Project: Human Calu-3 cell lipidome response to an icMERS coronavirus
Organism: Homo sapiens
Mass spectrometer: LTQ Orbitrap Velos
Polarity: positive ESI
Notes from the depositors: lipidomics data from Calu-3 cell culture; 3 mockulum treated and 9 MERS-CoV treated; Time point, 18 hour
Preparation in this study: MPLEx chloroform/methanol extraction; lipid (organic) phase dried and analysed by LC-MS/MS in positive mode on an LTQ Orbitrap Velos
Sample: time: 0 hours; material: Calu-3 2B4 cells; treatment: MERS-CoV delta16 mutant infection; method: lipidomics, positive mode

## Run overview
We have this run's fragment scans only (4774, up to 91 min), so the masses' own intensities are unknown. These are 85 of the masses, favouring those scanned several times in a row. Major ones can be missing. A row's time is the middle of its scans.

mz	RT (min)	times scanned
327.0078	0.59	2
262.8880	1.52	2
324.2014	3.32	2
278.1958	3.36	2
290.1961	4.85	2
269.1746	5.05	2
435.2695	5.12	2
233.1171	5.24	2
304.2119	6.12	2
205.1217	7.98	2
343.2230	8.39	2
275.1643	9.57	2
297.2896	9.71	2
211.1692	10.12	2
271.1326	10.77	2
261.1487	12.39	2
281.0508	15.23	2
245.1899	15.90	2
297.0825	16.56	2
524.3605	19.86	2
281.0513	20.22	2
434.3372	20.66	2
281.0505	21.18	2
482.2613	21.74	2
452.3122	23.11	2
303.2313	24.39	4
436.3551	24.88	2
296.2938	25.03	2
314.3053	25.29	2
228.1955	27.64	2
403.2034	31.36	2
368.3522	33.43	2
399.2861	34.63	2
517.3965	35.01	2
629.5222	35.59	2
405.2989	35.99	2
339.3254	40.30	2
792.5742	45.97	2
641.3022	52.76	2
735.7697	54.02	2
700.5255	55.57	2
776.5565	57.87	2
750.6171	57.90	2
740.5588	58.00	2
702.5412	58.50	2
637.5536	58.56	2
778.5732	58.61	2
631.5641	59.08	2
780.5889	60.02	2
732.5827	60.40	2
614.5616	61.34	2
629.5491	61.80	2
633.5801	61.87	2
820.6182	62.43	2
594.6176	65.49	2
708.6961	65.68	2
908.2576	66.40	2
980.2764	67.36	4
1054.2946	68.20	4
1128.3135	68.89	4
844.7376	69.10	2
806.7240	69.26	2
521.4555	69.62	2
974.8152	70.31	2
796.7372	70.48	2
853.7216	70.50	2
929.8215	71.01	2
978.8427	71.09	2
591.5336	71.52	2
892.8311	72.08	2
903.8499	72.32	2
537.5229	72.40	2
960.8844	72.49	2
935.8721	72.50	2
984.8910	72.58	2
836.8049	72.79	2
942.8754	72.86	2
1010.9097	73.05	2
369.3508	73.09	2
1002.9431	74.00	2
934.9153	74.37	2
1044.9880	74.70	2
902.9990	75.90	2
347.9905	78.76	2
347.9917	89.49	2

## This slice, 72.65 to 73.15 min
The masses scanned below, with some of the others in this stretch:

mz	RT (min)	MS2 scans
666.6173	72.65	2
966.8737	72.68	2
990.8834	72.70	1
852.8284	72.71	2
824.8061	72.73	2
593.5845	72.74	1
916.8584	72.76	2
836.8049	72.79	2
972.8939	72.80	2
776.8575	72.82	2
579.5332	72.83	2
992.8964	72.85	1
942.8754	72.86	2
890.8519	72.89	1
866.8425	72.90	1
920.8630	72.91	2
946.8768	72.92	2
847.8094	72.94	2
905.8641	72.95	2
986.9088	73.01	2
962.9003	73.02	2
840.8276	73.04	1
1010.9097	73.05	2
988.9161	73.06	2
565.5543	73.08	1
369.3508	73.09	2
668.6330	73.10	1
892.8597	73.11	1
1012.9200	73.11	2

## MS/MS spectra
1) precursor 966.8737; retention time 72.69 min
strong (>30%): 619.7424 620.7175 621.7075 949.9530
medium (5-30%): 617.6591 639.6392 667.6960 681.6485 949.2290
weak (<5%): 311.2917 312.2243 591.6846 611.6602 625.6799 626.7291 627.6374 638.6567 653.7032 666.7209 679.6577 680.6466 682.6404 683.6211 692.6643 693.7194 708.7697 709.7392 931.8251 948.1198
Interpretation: Ion formula probably C63H114NO5+. The selected precursor is its M+2 isotope peak.

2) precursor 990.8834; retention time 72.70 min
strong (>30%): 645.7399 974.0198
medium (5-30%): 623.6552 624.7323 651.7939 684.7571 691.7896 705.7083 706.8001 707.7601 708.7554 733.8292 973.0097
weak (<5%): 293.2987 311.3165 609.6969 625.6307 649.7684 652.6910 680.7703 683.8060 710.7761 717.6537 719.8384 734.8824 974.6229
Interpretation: Ion formula probably C65H116NO5+. A better scan would help confirm this.

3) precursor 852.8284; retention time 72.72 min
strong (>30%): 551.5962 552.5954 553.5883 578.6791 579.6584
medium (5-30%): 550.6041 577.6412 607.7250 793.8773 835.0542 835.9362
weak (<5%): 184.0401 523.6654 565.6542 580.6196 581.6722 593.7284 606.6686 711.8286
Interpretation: Ion formula probably C54H108NO5+. The selected precursor is its M+2 isotope peak.

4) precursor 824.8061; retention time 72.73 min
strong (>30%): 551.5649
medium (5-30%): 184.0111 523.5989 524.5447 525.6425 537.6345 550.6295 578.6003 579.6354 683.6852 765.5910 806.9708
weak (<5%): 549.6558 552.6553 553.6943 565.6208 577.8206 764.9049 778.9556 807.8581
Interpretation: Ion formula probably C52H106NO5+.
Peak formulas, by exact mass: 550.6295 C38H80N+

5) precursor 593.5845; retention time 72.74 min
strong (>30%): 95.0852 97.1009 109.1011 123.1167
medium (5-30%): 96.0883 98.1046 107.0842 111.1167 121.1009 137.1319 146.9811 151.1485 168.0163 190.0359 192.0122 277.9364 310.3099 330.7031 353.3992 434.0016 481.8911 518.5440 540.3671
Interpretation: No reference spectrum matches. Tentative formulas, best first: C39H77O3+ 0.62. If right, neutral C39H76O3, [M+H]+. Under C39H77O3+: assigned ions: 151.1485 C11H19+, 137.1319 C10H17+, 123.1167 C9H15+, 121.1009 C9H13+, 111.1167 C8H15+, 109.1011 C8H13+, 97.1009 C7H13+, 95.0852 C7H11+.

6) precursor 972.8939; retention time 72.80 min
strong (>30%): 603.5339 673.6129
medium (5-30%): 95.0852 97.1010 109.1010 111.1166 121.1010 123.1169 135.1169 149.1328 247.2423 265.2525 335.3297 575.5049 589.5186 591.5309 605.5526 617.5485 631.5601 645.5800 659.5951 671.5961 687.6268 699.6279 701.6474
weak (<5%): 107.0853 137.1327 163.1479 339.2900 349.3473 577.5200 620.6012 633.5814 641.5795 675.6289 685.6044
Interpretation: [M+NH4]+ of TG 59:3, C62H114O6 (rule-based lipid annotation).
Peak formulas, by exact mass: 699.6279 C46H83O4+ | 687.6268 C45H83O4+ | 673.6129 C44H81O4+ | 671.5961 C44H79O4+ | 659.5951 C43H79O4+ | 645.5800 C42H77O4+ | 617.5485 C40H73O4+ | 603.5339 C39H71O4+ | 589.5186 C38H69O4+ | 577.5200 C37H69O4+ | 575.5049 C37H67O4+ | 349.3473 C24H45O+ | 335.3297 C23H43O+ | 265.2525 C18H33O+ | 247.2423 C18H31+ | 163.1479 C12H19+ | 149.1328 C11H17+ | 137.1327 C10H17+ | 135.1169 C10H15+ | 123.1169 C9H15+ | 121.1010 C9H13+ | 111.1166 C8H15+ | 109.1010 C8H13+ | 97.1010 C7H13+ | 95.0852 C7H11+

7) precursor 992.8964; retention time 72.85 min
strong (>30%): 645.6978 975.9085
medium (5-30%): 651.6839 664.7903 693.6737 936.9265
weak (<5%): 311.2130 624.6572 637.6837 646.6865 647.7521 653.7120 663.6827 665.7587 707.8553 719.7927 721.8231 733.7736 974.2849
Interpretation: Ion formula probably C65H118NO5+. Another ion of the same compound would help confirm this.

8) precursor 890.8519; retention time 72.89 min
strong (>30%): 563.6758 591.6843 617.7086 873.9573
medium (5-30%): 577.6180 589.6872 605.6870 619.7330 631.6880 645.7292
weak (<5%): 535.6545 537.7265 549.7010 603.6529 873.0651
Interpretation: Ion formula probably C57H112NO5+. A better scan would help confirm this.

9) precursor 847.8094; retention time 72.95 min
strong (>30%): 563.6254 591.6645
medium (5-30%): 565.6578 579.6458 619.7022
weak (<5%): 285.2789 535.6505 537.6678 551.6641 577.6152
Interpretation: Ion formula probably C55H107O5+. A better scan would help confirm this.

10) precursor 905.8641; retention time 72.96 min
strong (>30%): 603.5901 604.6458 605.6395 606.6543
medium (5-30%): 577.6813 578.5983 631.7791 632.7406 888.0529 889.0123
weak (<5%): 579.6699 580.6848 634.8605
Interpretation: Ion formula probably C57H113N2O5+. A better scan would help confirm this.

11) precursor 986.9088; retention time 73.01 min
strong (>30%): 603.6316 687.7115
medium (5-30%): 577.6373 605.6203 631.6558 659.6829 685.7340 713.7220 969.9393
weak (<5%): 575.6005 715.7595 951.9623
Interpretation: Ion formula probably C63H120NO6+.

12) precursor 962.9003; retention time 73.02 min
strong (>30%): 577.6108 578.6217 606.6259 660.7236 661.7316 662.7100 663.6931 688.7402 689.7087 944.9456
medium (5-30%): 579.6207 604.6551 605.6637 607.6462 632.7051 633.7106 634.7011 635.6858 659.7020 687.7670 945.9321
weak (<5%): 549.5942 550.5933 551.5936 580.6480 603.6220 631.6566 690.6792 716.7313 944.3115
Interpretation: Ion formula probably C61H118NO6+. The selected precursor is its M+2 isotope peak.

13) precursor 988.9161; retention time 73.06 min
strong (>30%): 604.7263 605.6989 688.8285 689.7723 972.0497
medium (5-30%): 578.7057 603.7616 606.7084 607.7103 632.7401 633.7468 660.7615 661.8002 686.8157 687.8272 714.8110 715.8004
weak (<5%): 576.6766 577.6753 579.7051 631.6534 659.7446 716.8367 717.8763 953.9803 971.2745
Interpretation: Ion formula probably C63H120NO6+. The selected precursor is its M+2 isotope peak.

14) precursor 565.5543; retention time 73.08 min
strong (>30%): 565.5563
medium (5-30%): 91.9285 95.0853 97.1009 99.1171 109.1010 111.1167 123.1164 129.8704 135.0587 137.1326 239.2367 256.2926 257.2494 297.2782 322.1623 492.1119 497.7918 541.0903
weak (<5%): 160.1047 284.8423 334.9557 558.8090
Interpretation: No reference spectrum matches. Tentative formulas, best first: C37H73O3+ 0.71. If right, neutral C37H72O3, [M+H]+. Under C37H73O3+: assigned ions: 297.2782 C19H37O2+, 239.2367 C16H31O+, 137.1326 C10H17+, 123.1164 C9H15+, 111.1167 C8H15+, 109.1010 C8H13+, 99.1171 C7H15+, 97.1009 C7H13+, 95.0853 C7H11+.

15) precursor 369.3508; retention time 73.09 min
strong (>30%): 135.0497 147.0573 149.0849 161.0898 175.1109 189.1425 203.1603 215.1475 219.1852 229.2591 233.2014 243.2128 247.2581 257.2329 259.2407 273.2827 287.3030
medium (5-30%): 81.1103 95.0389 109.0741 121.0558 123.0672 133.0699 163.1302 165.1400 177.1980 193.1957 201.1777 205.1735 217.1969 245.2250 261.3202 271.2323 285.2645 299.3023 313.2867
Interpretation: Ion formula probably C27H45+. A better scan would help confirm this. Much of the strong signal is not assigned to this ion.

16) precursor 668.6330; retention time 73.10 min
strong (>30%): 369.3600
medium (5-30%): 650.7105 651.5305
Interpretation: Ion formula probably C45H82NO2+.

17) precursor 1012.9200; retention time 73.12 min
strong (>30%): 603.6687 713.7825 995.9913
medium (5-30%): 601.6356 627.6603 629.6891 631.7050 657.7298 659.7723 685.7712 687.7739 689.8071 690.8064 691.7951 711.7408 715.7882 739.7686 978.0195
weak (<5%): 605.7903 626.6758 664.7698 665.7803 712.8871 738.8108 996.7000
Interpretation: Ion formula probably C65H120NO6+. The selected precursor is its M+2 isotope peak.

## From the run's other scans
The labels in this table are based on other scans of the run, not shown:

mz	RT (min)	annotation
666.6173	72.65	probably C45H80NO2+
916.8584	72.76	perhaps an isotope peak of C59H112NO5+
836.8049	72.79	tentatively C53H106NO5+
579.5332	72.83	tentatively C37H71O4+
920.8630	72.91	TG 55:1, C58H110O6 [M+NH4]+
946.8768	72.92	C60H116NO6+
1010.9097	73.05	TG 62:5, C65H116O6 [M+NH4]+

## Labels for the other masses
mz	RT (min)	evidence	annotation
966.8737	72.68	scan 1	perhaps an isotope peak of C63H114NO5+
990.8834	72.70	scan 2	tentatively C65H116NO5+
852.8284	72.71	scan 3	perhaps an isotope peak of C54H108NO5+
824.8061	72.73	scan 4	tentatively C52H106NO5+
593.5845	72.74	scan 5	not assigned
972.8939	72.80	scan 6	TG 59:3, C62H114O6 [M+NH4]+
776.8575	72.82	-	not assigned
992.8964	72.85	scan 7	tentatively C65H118NO5+
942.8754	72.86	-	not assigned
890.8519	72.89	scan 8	tentatively C57H112NO5+
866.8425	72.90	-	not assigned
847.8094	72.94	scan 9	tentatively C55H107O5+
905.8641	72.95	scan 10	tentatively C57H113N2O5+
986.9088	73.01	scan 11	tentatively C63H120NO6+
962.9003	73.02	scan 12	perhaps an isotope peak of C61H118NO6+
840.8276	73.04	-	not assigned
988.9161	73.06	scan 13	perhaps an isotope peak of C63H120NO6+
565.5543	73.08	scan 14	not assigned
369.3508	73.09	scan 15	tentatively C27H45+ (the spectrum may be mixed)
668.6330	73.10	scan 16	tentatively C45H82NO2+
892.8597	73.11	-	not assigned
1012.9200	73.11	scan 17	perhaps an isotope peak of C65H120NO6+